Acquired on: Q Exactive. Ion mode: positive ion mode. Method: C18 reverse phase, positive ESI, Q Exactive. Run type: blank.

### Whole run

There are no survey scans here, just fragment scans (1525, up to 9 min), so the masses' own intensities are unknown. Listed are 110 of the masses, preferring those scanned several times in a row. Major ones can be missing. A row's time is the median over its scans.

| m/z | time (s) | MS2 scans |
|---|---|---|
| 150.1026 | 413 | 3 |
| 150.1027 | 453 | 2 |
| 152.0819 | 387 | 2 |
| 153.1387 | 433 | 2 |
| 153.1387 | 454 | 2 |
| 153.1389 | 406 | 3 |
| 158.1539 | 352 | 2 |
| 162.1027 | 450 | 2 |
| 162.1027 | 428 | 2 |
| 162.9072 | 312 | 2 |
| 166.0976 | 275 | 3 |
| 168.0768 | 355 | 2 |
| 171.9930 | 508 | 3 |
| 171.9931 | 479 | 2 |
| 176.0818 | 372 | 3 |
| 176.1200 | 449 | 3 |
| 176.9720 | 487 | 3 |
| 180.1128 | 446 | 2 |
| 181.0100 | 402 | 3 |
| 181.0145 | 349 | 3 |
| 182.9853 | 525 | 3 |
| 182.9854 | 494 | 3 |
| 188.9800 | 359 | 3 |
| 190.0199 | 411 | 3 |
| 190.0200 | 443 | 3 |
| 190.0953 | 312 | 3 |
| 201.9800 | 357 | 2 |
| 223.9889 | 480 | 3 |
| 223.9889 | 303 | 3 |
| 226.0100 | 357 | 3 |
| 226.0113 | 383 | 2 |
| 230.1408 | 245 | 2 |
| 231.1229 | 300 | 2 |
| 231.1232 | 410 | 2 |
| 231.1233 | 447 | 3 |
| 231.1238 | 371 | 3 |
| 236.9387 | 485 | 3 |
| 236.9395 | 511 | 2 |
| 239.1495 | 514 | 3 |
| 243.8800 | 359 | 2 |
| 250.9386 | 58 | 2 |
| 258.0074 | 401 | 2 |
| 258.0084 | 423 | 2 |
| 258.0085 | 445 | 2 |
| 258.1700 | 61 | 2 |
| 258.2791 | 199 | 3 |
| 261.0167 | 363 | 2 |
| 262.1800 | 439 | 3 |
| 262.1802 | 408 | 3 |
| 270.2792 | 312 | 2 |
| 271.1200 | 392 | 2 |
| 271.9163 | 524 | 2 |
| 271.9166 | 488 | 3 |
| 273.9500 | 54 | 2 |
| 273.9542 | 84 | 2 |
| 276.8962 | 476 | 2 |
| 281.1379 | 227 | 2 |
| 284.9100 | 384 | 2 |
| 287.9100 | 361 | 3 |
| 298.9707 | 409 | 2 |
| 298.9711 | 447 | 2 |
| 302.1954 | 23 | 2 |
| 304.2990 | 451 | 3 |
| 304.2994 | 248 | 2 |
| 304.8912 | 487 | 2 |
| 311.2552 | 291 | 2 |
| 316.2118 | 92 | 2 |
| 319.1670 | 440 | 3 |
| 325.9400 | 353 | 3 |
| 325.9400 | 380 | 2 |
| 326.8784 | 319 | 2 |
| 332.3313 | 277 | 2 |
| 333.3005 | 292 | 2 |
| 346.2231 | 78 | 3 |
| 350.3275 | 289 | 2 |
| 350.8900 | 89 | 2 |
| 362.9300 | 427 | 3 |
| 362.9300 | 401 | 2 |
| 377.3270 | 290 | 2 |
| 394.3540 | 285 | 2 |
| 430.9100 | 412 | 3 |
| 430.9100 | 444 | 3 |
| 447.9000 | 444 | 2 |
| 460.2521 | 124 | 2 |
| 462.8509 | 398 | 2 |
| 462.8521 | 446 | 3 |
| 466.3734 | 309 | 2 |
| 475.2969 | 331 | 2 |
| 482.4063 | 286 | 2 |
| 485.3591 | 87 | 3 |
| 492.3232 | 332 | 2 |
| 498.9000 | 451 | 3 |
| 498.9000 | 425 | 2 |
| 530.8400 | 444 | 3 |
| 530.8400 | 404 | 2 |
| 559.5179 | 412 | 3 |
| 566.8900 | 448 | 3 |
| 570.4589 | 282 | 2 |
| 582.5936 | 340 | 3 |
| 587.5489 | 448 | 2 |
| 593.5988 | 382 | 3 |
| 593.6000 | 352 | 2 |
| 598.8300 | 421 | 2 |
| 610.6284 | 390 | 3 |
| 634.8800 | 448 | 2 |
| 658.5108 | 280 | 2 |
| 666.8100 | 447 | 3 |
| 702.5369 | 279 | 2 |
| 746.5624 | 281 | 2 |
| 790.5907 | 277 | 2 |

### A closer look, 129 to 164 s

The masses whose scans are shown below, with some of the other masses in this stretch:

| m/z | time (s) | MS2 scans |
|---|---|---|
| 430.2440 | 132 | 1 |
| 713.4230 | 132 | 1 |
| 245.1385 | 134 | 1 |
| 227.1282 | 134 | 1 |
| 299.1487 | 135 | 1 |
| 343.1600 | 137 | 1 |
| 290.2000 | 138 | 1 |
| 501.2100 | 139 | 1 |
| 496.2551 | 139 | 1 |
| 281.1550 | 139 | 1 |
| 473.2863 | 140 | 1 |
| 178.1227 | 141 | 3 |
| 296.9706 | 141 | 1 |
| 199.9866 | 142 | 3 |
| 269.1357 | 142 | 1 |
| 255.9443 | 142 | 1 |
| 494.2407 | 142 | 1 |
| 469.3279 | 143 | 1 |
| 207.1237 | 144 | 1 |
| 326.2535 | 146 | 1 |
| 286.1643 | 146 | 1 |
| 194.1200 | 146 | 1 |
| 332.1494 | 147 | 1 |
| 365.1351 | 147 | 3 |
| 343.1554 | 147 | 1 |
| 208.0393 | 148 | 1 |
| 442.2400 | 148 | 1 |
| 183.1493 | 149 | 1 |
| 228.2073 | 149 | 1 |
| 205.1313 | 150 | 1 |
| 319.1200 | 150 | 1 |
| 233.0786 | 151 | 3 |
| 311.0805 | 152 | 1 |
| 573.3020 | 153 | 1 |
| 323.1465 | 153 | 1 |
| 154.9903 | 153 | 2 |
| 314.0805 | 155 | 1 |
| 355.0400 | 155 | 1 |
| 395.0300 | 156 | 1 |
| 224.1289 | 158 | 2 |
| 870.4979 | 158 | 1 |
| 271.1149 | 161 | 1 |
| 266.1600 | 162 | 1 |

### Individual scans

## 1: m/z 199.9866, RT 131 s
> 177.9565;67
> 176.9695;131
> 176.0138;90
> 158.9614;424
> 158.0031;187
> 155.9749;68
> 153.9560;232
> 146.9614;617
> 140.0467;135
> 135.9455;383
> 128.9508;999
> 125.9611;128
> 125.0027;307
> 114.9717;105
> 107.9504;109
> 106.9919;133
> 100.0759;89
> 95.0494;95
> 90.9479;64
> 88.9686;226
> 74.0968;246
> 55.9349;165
Reads as inorganic or metal-containing ion.

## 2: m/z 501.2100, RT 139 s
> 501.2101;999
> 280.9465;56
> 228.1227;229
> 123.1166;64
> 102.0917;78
Best ion formula, uncertain: C25H34NaO9+. This scan alone may not settle the call.

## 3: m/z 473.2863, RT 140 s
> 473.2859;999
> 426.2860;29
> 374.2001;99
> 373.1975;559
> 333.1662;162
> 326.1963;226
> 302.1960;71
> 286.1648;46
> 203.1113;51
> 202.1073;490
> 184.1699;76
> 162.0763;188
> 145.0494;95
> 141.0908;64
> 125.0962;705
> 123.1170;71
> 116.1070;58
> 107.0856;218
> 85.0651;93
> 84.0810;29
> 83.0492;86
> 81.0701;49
By mass alone: 123.1170 C9H15+, 107.0856 C8H11+, 81.0701 C6H9+. Formula candidates: C23H41N2O8+, score 0.23.

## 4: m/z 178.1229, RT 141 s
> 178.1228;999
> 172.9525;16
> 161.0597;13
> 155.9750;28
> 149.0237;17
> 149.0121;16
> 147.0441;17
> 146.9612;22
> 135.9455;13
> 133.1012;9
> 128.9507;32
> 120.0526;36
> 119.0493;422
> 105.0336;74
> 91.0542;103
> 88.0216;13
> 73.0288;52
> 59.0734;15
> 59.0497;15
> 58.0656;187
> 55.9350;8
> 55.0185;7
Likely formula C11H16NO ([M]+, ion C11H16NO+).
Assigned peaks:
- 58.0656 C3H8N+
- 91.0542 C7H7+ loss of C4H9NO
- 105.0336 C7H5O+ loss of C4H11N
- 119.0493 C8H7O+ loss of C3H9N
- 178.1228 C11H16NO+ precursor
Chance of each structure for C11H16NO [M]+:
- 53% trimethyl(phenacyl)azanium, C[N+](C)(C)CC(=O)c1ccccc1
- 47% not listed

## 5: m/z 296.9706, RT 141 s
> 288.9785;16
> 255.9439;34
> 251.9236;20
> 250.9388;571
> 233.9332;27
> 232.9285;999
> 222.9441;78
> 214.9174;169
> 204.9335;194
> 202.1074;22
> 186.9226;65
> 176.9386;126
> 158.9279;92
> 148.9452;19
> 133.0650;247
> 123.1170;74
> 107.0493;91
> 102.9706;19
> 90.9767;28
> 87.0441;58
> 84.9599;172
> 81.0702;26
Reads as inorganic or metal-containing ion.

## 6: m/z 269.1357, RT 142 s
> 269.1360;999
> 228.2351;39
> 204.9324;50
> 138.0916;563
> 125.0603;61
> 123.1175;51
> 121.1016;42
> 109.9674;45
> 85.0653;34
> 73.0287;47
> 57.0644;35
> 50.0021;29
By mass alone: 123.1175 C9H15+, 73.0287 C3H5O2+.

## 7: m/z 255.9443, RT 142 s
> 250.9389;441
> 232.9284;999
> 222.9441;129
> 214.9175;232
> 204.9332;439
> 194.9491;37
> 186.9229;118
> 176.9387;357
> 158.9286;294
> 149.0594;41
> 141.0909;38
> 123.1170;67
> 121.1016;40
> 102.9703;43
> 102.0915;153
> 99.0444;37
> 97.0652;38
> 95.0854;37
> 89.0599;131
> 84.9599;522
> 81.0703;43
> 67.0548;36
Reads as inorganic or metal-containing ion.

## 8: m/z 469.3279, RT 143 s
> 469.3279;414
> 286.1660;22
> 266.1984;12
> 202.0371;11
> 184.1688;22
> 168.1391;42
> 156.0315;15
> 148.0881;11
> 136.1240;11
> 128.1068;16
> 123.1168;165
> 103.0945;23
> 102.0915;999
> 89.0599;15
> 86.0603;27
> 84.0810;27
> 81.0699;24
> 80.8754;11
Best ion formula, uncertain: C25H45N2O6+.
Assigned peaks:
- 102.0915 C5H12NO+
- 123.1168 C9H15+
- 168.1391 C10H18NO+
- 469.3279 C25H45N2O6+ precursor

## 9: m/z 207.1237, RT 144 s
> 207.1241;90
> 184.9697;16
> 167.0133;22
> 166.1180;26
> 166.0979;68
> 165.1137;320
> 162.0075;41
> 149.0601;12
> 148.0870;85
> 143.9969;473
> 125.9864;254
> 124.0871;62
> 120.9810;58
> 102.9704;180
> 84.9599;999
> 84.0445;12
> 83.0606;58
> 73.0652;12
Best ion formula, uncertain: C10H15N4O+. This spectrum alone may not be enough to confirm it. Some main peaks are unassigned, so the spectrum may be mixed.

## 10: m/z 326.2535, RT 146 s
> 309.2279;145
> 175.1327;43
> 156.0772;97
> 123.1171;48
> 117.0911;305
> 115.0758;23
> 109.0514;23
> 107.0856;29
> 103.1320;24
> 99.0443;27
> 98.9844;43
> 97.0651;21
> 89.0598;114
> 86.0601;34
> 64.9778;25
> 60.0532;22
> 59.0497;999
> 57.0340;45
[M+NH4]+ of C15H32O6; best candidate, uncertain: PPG (5), CC(O)COC(C)COC(C)COC(C)COC(C)CO. Class: Organooxygen compounds.
Assigned peaks:
- 57.0340 C3H5O+
- 59.0497 C3H7O+
- 89.0598 C4H9O2+
- 117.0911 C6H13O2+
- 123.1171 C9H15+
- 175.1327 C9H19O3+
- 309.2279 C15H33O6+ loss of NH3
Chance of each structure for C15H32O6 [M+NH4]+:
- 69% PPG (5), CC(O)COC(C)COC(C)COC(C)COC(C)CO
- 9% OCCCOCCCOCCCOCCCOCCCO
- 3% CC(O)COCC(C)OC(C)COCC(C)OC(C)CO
- 19% not listed

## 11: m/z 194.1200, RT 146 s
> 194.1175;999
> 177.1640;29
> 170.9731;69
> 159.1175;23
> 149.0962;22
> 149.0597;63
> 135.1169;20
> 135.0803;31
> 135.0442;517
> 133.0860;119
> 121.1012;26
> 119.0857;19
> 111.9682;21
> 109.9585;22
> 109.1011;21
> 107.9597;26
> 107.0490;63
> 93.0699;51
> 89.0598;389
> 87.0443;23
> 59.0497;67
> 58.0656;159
Likely formula C11H15NO2 ([M+H]+, ion C11H16NO2+).
Assigned peaks:
- 58.0656 C3H8N+
- 59.0497 C3H7O+
- 87.0443 C4H7O2+
- 93.0699 C7H9+
- 107.0490 C7H7O+ loss of C4H9NO
- 109.1011 C8H13+ loss of C3H3NO2
- 121.1012 C9H13+ loss of C2H3NO2
- 135.0442 C8H7O2+ loss of C3H9N
- 135.0803 C9H11O+ loss of C2H5NO
- 149.0597 C9H9O2+ loss of C2H7N
- 149.0962 C10H13O+ loss of CH3NO
- 194.1175 C11H16NO2+ precursor

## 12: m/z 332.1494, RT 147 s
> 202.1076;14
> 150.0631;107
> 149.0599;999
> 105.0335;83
[M+NH4]+ of C18H18O5; best candidate, uncertain: Diethylene glycol dibenzoate, O=C(OCCOCCOC(=O)c1ccccc1)c1ccccc1. Class: Benzene and substituted derivatives.
Assigned peaks:
- 105.0335 C7H5O+
- 149.0599 C9H9O2+
Chance of each structure for C18H18O5 [M+NH4]+:
- 70% Diethylene glycol dibenzoate, O=C(OCCOCCOC(=O)c1ccccc1)c1ccccc1
- 30% not listed

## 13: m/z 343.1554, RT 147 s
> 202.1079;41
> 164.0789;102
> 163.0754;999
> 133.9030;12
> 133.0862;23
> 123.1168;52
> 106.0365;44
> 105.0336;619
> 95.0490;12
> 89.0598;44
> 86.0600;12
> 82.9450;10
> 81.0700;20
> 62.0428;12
[M+H]+ of C20H22O5; best candidate, uncertain: Di(propylene glycol) dibenzoate, CC(COCC(C)OC(=O)c1ccccc1)OC(=O)c1ccccc1. Class: Benzene and substituted derivatives.
Assigned peaks:
- 105.0336 C7H5O+
- 123.1168 C9H15+
- 163.0754 C10H11O2+
Chance of each structure for C20H22O5 [M+H]+:
- 61% Di(propylene glycol) dibenzoate, CC(COCC(C)OC(=O)c1ccccc1)OC(=O)c1ccccc1
- 11% 2-(2-benzoyloxypropoxy)propyl benzoate, CC(COC(=O)c1ccccc1)OCC(C)OC(=O)c1ccccc1
- 10% 3-(3-benzoyloxypropoxy)propyl benzoate, O=C(OCCCOCCCOC(=O)c1ccccc1)c1ccccc1
- 9% 2-(1-benzoyloxypropan-2-yloxy)propyl benzoate, CC(COC(=O)c1ccccc1)OC(C)COC(=O)c1ccccc1
- 9% not listed

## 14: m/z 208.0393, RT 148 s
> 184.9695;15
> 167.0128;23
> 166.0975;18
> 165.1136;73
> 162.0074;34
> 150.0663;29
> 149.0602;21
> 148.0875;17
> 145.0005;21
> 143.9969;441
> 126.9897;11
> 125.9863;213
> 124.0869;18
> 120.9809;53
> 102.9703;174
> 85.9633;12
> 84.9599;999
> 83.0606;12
Reads as calcium adduct ion (CaC7H10N3O2+).

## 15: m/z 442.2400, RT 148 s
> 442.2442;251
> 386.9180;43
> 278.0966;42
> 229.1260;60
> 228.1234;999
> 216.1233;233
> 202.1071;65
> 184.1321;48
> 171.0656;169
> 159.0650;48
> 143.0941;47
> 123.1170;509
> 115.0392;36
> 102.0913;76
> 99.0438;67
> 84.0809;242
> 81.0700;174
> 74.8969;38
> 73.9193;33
By mass alone: 123.1170 C9H15+, 84.0809 C5H10N+, 81.0700 C6H9+. Commonly read as 84.0809 (lysine or pipecolate immonium), though other structures fit.

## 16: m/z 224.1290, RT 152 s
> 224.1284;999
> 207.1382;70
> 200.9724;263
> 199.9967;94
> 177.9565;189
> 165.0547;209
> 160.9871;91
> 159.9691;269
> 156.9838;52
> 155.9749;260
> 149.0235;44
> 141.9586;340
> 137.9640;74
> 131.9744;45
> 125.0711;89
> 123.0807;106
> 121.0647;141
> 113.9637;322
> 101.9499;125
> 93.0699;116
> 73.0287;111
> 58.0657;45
Best ion formula, uncertain: C12H18NO3+. This scan alone may not settle the call. Some main peaks are unassigned, so the spectrum may be mixed.

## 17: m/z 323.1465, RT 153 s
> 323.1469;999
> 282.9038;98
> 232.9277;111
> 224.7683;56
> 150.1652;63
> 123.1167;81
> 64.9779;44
Best ion formula, uncertain: C15H24NaO6+. This scan alone may not settle the call.

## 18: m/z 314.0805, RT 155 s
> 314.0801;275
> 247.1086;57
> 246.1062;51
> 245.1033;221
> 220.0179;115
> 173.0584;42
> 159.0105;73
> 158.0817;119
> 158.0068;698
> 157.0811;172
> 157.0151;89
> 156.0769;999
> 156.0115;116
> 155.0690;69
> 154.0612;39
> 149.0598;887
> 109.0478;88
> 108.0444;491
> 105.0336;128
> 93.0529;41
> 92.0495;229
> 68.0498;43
By mass alone: 92.0495 C6H6N+. Formula candidates: C12H16N3O5S+, score 0.45.

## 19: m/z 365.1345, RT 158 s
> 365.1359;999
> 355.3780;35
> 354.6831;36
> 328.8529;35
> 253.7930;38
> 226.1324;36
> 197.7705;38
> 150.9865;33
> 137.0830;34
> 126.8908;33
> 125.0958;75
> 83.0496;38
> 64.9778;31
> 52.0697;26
Best ion formula, uncertain: C20H22NaO5+. This scan alone may not settle the call.

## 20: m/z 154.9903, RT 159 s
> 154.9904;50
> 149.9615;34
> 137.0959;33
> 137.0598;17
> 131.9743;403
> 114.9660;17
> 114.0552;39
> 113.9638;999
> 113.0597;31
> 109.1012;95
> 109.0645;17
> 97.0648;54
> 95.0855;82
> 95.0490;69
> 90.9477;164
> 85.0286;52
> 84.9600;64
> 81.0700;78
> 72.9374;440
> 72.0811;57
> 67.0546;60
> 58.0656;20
Reads as inorganic or metal-containing ion.

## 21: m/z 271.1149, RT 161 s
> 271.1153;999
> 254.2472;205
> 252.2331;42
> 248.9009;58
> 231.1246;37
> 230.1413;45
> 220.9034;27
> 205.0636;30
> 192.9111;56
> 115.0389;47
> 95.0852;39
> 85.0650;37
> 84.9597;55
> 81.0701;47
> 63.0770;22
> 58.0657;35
The ion is C11H20NaO6+. This ion alone may not settle the call.

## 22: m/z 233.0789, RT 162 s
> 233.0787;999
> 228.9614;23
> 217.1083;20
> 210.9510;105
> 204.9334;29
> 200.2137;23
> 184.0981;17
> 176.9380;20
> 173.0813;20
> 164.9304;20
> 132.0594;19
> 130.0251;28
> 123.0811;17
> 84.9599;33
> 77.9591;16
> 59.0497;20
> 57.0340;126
The ion is C11H14NaO4+. This scan alone may not settle the call.

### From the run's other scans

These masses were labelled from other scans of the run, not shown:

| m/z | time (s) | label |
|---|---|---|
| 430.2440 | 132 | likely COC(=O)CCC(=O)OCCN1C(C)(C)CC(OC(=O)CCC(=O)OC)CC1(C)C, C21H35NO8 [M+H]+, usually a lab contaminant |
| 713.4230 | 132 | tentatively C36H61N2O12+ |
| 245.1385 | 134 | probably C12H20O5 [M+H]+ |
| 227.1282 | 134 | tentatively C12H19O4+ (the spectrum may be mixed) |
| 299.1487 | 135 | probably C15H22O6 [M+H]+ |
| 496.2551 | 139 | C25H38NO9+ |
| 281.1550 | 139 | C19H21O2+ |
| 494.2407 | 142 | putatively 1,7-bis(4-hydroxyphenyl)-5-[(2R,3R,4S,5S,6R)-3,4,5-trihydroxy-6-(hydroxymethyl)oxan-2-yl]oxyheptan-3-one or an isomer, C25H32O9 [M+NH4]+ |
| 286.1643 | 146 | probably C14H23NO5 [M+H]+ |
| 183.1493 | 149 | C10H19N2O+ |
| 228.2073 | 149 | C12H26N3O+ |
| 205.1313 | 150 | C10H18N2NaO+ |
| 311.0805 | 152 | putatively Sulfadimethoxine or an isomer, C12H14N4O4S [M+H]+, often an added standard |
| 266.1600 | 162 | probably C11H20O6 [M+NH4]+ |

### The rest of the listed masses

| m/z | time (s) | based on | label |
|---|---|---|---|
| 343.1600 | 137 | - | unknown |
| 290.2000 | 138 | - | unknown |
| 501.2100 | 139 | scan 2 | tentatively C25H34NaO9+ |
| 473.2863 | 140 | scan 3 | unknown |
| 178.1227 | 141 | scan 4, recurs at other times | probably C11H16NO [M]+ (perhaps background, or a peak's tail) |
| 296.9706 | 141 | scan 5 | probably an inorganic or metal-containing ion |
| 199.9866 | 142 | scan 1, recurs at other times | probably an inorganic or metal-containing ion (perhaps background, or a peak's tail) |
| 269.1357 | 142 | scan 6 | unknown |
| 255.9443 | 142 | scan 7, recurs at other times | probably an inorganic or metal-containing ion (perhaps background, or a peak's tail) |
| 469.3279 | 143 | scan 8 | tentatively C25H45N2O6+ |
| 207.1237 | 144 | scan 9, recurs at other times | tentatively C10H15N4O+ (the spectrum may be mixed) (perhaps background, or a peak's tail) |
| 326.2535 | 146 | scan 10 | tentatively PPG (5), C15H32O6 [M+NH4]+, usually a lab contaminant |
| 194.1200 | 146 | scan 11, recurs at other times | probably C11H15NO2 [M+H]+ (perhaps background, or a peak's tail) |
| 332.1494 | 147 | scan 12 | tentatively Diethylene glycol dibenzoate, C18H18O5 [M+NH4]+, usually a lab contaminant |
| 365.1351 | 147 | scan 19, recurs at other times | tentatively C20H22NaO5+ (perhaps background, or a peak's tail) |
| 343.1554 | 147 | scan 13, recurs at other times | tentatively Di(propylene glycol) dibenzoate, C20H22O5 [M+H]+, usually a lab contaminant (perhaps background, or a peak's tail) |
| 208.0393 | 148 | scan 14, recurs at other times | probably a calcium adduct ion (perhaps background, or a peak's tail) |
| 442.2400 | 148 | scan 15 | unknown |
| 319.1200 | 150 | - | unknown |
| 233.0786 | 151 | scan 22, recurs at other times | probably C11H14NaO4+ (perhaps background, or a peak's tail) |
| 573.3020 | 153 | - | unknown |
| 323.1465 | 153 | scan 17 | tentatively C15H24NaO6+ |
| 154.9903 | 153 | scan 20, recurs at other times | probably an inorganic or metal-containing ion (perhaps background, or a peak's tail) |
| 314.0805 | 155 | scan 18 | unknown |
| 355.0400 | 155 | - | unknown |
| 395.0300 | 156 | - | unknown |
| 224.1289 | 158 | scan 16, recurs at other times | tentatively C12H18NO3+ (the spectrum may be mixed) (perhaps background, or a peak's tail) |
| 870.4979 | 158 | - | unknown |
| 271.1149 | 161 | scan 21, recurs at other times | probably C11H20NaO6+ (perhaps background, or a peak's tail) |